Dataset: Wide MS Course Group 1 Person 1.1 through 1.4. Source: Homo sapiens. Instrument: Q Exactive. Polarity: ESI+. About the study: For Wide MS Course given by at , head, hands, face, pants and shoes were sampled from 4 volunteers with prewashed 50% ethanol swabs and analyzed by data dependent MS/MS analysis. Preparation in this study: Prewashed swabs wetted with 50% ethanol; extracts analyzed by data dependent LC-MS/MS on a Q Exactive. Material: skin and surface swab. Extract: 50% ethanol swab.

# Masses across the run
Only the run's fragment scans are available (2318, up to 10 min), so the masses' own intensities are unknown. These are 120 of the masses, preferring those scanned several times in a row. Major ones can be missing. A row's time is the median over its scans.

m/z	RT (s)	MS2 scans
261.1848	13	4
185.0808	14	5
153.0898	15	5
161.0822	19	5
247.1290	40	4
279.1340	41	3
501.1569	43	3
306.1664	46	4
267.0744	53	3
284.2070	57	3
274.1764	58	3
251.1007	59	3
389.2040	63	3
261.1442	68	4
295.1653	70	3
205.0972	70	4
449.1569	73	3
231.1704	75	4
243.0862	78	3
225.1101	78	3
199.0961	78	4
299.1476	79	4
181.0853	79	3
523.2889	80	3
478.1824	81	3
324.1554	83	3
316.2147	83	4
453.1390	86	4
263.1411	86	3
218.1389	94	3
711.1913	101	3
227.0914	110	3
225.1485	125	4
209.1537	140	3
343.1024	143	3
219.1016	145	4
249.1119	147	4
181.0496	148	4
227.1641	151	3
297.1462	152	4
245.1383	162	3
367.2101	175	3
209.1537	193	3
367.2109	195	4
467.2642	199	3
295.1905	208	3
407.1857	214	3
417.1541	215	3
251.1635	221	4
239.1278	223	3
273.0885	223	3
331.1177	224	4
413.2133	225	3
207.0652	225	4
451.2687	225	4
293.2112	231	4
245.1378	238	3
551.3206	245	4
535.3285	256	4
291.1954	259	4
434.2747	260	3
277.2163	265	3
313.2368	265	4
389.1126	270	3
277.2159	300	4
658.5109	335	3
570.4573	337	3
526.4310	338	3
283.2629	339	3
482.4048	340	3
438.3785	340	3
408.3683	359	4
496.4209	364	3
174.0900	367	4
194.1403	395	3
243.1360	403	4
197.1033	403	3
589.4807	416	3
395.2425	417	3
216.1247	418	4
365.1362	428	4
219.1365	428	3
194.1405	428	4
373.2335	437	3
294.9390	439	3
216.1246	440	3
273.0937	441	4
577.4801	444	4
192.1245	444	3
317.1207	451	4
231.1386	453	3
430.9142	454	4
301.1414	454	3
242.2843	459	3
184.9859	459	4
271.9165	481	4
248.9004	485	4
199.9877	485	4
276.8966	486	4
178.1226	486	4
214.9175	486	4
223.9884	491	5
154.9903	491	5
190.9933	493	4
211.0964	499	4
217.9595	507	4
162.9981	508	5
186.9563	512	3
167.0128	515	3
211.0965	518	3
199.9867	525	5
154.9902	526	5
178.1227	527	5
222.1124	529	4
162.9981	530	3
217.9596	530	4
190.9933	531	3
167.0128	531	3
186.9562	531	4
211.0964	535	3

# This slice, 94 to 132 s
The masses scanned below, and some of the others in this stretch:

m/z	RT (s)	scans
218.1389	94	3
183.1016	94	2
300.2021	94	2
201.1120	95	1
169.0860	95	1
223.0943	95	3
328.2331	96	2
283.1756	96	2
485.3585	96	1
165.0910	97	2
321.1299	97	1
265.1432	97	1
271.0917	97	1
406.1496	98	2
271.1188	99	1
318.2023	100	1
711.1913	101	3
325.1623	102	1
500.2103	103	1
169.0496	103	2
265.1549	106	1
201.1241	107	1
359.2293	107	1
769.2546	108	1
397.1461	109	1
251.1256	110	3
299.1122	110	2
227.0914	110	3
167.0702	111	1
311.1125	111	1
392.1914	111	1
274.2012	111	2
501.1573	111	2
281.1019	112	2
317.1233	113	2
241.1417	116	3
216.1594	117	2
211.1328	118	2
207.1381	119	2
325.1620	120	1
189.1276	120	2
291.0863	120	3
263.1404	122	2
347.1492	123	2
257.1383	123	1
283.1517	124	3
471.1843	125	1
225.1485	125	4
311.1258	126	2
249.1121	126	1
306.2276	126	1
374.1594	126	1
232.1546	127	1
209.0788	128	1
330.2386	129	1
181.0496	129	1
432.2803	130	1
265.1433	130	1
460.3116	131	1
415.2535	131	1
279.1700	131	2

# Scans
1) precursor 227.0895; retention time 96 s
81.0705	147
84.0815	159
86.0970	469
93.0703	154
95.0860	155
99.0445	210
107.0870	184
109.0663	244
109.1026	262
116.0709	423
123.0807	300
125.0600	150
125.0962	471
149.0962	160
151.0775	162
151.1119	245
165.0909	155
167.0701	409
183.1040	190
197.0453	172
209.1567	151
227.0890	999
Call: Low-mass fragments fit 149.0962 C10H13O+, 125.0962 C8H13O+, 116.0709 C5H10NO2+, 99.0445 C5H7O2+, 84.0815 C5H10N+. Possible markers: 84.0815 (lysine or pipecolate immonium). No formula scored well. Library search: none.

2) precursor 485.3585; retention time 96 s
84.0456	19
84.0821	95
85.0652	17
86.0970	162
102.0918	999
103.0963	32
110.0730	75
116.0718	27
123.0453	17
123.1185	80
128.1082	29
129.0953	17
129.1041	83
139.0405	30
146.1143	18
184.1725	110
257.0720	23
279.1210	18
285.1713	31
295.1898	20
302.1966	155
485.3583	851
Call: Low-mass fragments fit 102.0918 C5H12NO+, 86.0970 C5H12N+. Possible markers: 86.0970 (leucine or isoleucine immonium). Formula candidates: C26H49N2O6+ 0.22. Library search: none.

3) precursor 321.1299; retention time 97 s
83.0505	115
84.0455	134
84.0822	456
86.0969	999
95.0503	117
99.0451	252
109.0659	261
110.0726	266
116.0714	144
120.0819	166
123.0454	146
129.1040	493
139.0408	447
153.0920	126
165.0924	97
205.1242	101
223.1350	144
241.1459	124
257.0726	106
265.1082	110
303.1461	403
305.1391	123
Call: Low-mass fragments fit 116.0714 C5H10NO2+, 86.0969 C5H12N+. Possible markers: 86.0969 (leucine or isoleucine immonium). No formula scored well. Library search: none.

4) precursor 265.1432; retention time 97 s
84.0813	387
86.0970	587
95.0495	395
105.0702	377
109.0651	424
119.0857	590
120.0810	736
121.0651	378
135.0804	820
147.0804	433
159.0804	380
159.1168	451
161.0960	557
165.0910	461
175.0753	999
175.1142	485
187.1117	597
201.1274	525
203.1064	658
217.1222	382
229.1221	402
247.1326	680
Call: Mass differences fit H2O to 247.1326, 2 H2O to 229.1221, CH2O2 + H2O to 201.1274, C6H10O4 to 119.0857. Low-mass fragments fit 159.1168 C12H15+, 120.0810 C8H10N+, 119.0857 C9H11+, 109.0651 C7H9O+, 86.0970 C5H12N+. Possible markers: 120.0810 (phenylalanine immonium), 86.0970 (leucine or isoleucine immonium). No formula scored well. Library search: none.

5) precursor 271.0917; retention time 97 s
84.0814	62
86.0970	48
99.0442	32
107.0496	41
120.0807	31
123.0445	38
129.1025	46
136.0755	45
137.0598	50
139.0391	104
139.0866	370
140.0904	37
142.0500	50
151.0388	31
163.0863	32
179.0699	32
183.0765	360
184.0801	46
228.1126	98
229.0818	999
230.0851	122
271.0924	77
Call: Mass differences fit C2H2O to 229.0818. Formula candidates: C11H15N2O6+ 0.88. Top candidate: [M+H]+ of C11H14N2O6. Under C11H15N2O6+: assigned product ions: 229.0818 C9H13N2O5+, 139.0866 C7H11N2O+. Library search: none.

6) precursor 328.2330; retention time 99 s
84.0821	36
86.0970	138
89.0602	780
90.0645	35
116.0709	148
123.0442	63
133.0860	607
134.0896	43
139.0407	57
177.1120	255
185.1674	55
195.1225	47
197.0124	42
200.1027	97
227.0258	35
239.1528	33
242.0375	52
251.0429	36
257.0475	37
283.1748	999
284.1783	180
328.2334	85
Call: Mass differences fit C2H7N to 283.1748. Fragments: 283.1748 C12H27O7+, 195.1225 C8H19O5+, 177.1120 C8H17O4+, 133.0860 C6H13O3+, 123.0442 C7H7O2+, 89.0602 C4H9O2+. Tentatively CCOCCOCCOCCOCCOCCOCCO (C14H30O7, [M+NH4]+). Likely class: Organooxygen compounds.
Chance of each structure for C14H30O7 [M+NH4]+: CCOCCOCCOCCOCCOCCOCCO, p=0.59; none of these, p=0.41

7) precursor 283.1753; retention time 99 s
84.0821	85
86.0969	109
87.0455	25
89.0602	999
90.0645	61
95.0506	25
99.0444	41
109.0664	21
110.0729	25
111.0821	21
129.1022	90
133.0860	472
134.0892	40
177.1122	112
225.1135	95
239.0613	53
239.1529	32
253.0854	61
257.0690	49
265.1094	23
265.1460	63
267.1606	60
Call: Low-mass fragments fit 133.0860 C6H13O3+, 129.1022 C6H13N2O+, 89.0602 C4H9O2+, 86.0969 C5H12N+. Possible markers: 133.0860 (polyethylene glycol unit), 89.0602 (polyethylene glycol unit). No formula scored well. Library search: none.

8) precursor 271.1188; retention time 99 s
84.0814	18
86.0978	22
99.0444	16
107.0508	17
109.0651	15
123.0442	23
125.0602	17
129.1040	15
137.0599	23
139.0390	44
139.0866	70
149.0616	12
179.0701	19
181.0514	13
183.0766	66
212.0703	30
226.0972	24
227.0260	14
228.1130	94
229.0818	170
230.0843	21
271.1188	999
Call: Mass differences fit HNCO to 228.1130, CH3NO to 226.0972, C6H10O4 to 125.0602. Low-mass fragments fit 139.0390 C7H7O3+, 125.0602 C7H9O2+, 123.0442 C7H7O2+, 99.0444 C5H7O2+, 84.0814 C5H10N+. No formula scored well. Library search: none.

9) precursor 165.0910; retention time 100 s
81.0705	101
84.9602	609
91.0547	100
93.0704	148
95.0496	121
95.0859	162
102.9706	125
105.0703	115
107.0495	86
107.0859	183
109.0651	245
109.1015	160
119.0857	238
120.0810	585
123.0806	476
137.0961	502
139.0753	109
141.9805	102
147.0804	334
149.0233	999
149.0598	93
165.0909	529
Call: Mass differences fit H2O to 147.0804, CO to 137.0961, C2H2O to 123.0806, CH2O2 to 119.0857. Low-mass fragments fit 137.0961 C9H13O+, 123.0806 C8H11O+, 120.0810 C8H10N+, 119.0857 C9H11+, 109.0651 C7H9O+. Possible markers: 120.0810 (phenylalanine immonium). No formula scored well. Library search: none.

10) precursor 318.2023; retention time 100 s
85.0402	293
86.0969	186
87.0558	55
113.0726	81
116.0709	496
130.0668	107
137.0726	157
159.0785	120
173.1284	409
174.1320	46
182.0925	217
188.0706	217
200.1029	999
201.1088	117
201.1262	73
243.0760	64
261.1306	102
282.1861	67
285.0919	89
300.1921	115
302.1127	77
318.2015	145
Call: Mass differences fit H2O to 300.1921. Assigned ions: 200.1029 C8H14N3O3+, 173.1284 C8H17N2O2+, 116.0709 C5H10NO2+. Best ion formula, uncertain: C14H28N3O5+.

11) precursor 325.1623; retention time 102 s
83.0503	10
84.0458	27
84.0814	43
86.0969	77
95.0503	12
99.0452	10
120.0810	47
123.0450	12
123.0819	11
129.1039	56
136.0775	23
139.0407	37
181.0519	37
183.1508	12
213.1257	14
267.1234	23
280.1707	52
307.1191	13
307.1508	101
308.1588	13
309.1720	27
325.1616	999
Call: Mass differences fit H2O to 307.1508. Low-mass fragments fit 120.0810 C8H10N+, 86.0969 C5H12N+, 84.0814 C5H10N+. Possible markers: 120.0810 (phenylalanine immonium), 86.0969 (leucine or isoleucine immonium), 84.0814 (lysine or pipecolate immonium). No formula scored well. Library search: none.

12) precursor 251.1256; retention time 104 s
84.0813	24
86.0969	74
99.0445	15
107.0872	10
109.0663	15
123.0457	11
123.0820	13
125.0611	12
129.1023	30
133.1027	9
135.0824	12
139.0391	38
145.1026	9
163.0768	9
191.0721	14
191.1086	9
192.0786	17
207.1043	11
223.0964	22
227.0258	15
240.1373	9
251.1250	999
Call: Low-mass fragments fit 129.1023 C6H13N2O+, 99.0445 C5H7O2+, 86.0969 C5H12N+, 84.0813 C5H10N+. Possible markers: 86.0969 (leucine or isoleucine immonium), 84.0813 (lysine or pipecolate immonium). No formula scored well. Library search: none.

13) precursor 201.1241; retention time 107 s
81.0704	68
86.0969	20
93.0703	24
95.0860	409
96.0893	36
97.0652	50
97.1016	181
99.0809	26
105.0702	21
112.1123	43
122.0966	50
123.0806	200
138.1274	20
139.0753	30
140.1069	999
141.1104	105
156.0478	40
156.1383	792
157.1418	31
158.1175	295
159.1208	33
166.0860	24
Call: Mass differences fit HNCO to 158.1175. Best ion formula, uncertain: C9H17N2O3+. Possibly formed in the source.

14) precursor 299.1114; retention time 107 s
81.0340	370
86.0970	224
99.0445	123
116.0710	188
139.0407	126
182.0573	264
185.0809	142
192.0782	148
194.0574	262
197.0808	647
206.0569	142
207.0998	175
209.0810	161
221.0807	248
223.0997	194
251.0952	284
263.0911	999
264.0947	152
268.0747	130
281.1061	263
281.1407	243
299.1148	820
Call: Mass differences fit 2 H2O to 263.0911. Low-mass fragments fit 116.0710 C5H10NO2+, 99.0445 C5H7O2+, 86.0970 C5H12N+, 81.0340 C5H5O+. Possible markers: 86.0970 (leucine or isoleucine immonium). No formula scored well. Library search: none.

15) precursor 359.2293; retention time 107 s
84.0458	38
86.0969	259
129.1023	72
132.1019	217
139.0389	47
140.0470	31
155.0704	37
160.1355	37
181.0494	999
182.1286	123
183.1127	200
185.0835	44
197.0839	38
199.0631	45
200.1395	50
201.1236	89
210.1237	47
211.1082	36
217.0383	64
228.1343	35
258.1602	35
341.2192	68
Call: Low-mass fragments fit 132.1019 C6H14NO2+, 129.1023 C6H13N2O+, 86.0969 C5H12N+. Possible markers: 86.0969 (leucine or isoleucine immonium). No formula scored well. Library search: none.

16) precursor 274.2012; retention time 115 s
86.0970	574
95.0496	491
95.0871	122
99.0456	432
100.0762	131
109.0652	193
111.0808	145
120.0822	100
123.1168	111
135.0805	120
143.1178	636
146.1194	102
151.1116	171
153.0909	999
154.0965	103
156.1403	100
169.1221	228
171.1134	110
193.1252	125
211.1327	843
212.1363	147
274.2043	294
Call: Assigned ions: 211.1327 C12H19O3+, 169.1221 C10H17O2+, 135.0805 C9H11O+, 111.0808 C7H11O+, 109.0652 C7H9O+, 95.0496 C6H7O+. Best ion formula, uncertain: C14H28NO4+.

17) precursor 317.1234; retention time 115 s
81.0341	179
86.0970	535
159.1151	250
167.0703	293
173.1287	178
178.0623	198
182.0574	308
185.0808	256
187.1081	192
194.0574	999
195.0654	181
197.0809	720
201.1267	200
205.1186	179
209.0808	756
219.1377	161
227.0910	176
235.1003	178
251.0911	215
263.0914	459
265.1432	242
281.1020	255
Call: Mass differences fit 2 H2O to 281.1020, 3 H2O to 263.0914, C5H8O4 to 185.0808. Low-mass fragments fit 86.0970 C5H12N+, 81.0341 C5H5O+. Possible markers: 86.0970 (leucine or isoleucine immonium). No formula scored well. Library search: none.

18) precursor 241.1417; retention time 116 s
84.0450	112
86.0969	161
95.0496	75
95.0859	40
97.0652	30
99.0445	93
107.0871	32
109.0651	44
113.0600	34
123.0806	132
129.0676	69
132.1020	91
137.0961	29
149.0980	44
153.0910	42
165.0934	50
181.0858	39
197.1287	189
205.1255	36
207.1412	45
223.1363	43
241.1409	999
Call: Low-mass fragments fit 137.0961 C9H13O+, 132.1020 C6H14NO2+, 123.0806 C8H11O+, 113.0600 C6H9O2+, 86.0969 C5H12N+. Possible markers: 86.0969 (leucine or isoleucine immonium). No formula scored well. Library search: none.

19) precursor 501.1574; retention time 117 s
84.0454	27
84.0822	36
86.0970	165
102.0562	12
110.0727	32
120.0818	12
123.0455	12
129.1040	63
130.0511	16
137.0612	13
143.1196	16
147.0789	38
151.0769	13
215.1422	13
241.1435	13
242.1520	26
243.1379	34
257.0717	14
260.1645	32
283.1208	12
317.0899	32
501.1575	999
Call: Low-mass fragments fit 86.0970 C5H12N+. No formula scored well. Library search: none.

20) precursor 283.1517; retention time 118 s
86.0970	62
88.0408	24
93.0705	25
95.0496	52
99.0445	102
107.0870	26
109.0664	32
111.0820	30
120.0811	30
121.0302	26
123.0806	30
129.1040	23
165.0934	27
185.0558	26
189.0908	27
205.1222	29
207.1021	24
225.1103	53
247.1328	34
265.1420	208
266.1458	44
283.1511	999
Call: Mass differences fit H2O to 265.1420. Low-mass fragments fit 120.0811 C8H10N+, 99.0445 C5H7O2+, 93.0705 C7H9+, 86.0970 C5H12N+. Possible markers: 86.0970 (leucine or isoleucine immonium). No formula scored well. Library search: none.

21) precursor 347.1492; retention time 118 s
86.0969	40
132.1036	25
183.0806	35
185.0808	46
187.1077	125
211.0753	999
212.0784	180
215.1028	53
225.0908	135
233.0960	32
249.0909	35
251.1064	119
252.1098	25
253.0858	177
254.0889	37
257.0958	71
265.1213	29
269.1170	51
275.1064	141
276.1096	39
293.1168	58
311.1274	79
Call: Fragment formulas: 275.1064 C19H15O2+, 253.0858 C16H13O3+, 225.0908 C15H13O2+, 211.0753 C14H11O2+. Tentatively Oc1ccc2cc1-c1cc(ccc1O)CC(O)C(O)CC(O)C(O)C2 or a related isomer (C19H22O6, [M+H]+).
Chance of each structure for C19H22O6 [M+H]+: Oc1ccc2cc1-c1cc(ccc1O)CC(O)C(O)CC(O)C(O)C2, p=0.35; Oc1ccc2cc1-c1cc(ccc1O)CC(O)C(O)C(O)CC(O)C2, p=0.11; none of these, p=0.54

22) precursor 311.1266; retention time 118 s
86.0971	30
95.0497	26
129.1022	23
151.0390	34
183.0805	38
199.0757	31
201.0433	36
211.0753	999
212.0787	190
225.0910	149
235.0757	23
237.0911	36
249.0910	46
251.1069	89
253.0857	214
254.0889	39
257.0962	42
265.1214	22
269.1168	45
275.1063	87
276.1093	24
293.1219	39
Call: Formula candidates: C11H23N2O6S+ 0.60; C19H19O4+ 0.33. Top candidate: [M+H]+ of C11H22N2O6S. Under C11H23N2O6S+: fragments: 253.0857 C8H17N2O5S+, 251.1069 C9H19N2O4S+, 225.0910 C7H17N2O4S+, 211.0753 C6H15N2O4S+. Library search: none.

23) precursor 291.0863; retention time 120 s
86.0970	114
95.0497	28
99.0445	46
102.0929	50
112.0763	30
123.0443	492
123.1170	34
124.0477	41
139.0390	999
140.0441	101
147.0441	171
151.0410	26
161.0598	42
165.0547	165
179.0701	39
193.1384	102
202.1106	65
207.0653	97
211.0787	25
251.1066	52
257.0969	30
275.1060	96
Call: Low-mass fragments fit 139.0390 C7H7O3+, 123.0443 C7H7O2+, 86.0970 C5H12N+. No formula scored well. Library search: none.

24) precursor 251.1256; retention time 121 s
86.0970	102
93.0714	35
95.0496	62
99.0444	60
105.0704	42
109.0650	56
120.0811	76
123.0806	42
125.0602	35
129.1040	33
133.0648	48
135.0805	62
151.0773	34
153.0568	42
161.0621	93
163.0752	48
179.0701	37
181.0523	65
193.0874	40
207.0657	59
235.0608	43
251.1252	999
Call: Low-mass fragments fit 120.0811 C8H10N+, 109.0650 C7H9O+, 99.0444 C5H7O2+, 95.0496 C6H7O+, 86.0970 C5H12N+. Possible markers: 120.0811 (phenylalanine immonium), 86.0970 (leucine or isoleucine immonium). No formula scored well. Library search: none.

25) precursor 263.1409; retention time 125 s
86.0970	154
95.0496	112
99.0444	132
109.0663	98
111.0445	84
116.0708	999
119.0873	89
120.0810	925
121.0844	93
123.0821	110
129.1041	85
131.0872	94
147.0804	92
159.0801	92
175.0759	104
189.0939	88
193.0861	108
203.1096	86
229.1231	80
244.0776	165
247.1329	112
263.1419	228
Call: Low-mass fragments fit 120.0810 C8H10N+, 116.0708 C5H10NO2+, 99.0444 C5H7O2+, 95.0496 C6H7O+, 86.0970 C5H12N+. Possible markers: 120.0810 (phenylalanine immonium), 86.0970 (leucine or isoleucine immonium). No formula scored well. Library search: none.

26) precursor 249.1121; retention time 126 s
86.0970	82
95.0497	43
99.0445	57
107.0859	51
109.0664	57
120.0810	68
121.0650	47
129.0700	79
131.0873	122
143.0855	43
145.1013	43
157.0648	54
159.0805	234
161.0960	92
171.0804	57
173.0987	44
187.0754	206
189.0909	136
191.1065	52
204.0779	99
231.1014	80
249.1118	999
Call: Mass differences fit H2O to 231.1014, C2H4O2 to 189.0909. Low-mass fragments fit 129.0700 C10H9+, 120.0810 C8H10N+, 107.0859 C8H11+, 99.0445 C5H7O2+, 86.0970 C5H12N+. Possible markers: 120.0810 (phenylalanine immonium), 86.0970 (leucine or isoleucine immonium). No formula scored well. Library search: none.

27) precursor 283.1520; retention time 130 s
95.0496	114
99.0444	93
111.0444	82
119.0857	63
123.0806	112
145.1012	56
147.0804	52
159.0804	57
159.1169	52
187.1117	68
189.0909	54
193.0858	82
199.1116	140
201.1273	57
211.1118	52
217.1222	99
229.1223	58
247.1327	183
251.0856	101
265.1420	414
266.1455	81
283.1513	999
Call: Mass differences fit H2O to 265.1420. C13H24NaO5+; most likely C13H24O5 as [M+Na]+. No structure assigned. This scan alone may not settle the call.

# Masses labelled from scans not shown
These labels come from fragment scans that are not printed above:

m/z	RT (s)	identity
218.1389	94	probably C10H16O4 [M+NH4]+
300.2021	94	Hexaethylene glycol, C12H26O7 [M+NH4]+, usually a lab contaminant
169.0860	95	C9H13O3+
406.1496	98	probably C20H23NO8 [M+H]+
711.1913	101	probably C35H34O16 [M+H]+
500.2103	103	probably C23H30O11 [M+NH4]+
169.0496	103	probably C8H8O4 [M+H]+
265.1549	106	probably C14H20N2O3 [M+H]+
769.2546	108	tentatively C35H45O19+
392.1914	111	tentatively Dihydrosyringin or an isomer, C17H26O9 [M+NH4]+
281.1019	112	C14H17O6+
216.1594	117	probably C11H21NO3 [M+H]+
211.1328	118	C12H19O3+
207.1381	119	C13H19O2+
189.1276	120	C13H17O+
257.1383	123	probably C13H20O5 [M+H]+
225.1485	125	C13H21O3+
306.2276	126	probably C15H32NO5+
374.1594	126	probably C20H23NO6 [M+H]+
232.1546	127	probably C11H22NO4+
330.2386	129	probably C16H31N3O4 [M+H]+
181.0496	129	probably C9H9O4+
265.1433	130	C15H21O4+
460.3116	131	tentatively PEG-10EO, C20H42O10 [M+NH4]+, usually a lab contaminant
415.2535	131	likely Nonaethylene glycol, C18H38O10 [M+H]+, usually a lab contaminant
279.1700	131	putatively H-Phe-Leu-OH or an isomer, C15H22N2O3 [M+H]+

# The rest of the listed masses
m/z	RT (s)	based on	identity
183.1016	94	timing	probably [M+H-H2O]+ of the molecule that gives 218.1389 (C10H16O4)
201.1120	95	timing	probably [M+H]+ of the molecule that gives 218.1389 (C10H16O4)
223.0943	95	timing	probably [M+Na]+ of the molecule that gives 218.1389 (C10H16O4)
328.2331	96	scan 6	tentatively CCOCCOCCOCCOCCOCCOCCO, C14H30O7 [M+NH4]+, usually a lab contaminant
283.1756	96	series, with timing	probably [M+H]+ of the molecule that gives 300.2021 (Hexaethylene glycol), usually a lab contaminant
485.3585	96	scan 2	unassigned
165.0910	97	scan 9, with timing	probably [M+H-2H2O]+ of the molecule that gives 218.1389 (C10H16O4)
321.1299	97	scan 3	unassigned
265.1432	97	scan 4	unassigned
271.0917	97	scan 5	unassigned
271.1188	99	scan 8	unassigned
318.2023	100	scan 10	tentatively C14H28N3O5+
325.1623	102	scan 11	unassigned
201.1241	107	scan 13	tentatively C9H17N2O3+
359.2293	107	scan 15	unassigned
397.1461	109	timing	probably [M+Na]+ of the molecule that gives 392.1914 (tentatively Dihydrosyringin or an isomer)
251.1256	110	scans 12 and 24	unassigned
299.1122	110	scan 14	unassigned
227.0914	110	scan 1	unassigned
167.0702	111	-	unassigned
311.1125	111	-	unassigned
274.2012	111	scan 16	tentatively C14H28NO4+
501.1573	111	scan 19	unassigned
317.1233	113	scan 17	unassigned
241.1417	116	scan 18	unassigned
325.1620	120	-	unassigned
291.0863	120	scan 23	unassigned
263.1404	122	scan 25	unassigned
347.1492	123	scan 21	tentatively Oc1ccc2cc1-c1cc(ccc1O)CC(O)C(O)CC(O)C(O)C2 or an isomer, C19H22O6 [M+H]+
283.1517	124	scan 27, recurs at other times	probably C13H24O5 [M+Na]+ (perhaps background, or a peak's tail)
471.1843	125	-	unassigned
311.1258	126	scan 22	unassigned
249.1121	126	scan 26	unassigned
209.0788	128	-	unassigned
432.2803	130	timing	probably [M+NH4]+ of the molecule that gives 415.2535 (likely Nonaethylene glycol), usually a lab contaminant

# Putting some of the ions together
- At 94 s, 5 masses probably come from one molecule, C10H16O4: 218.1389 [M+NH4]+, 201.1120 [M+H]+, 223.0943 [M+Na]+, 183.1016 [M+H-H2O]+ and 165.0910 [M+H-2H2O]+.
- At 94 s, 2 masses probably come from one molecule, Hexaethylene glycol (C12H26O7), usually a lab contaminant: 300.2021 [M+NH4]+ and 283.1756 [M+H]+.
- At 111 s, 2 masses probably come from one molecule, tentatively Dihydrosyringin or an isomer (C17H26O9): 392.1914 [M+NH4]+ and 397.1461 [M+Na]+.
- At 131 s, 2 masses probably come from one molecule, likely Nonaethylene glycol (C18H38O10), usually a lab contaminant: 415.2535 [M+H]+ and 432.2803 [M+NH4]+.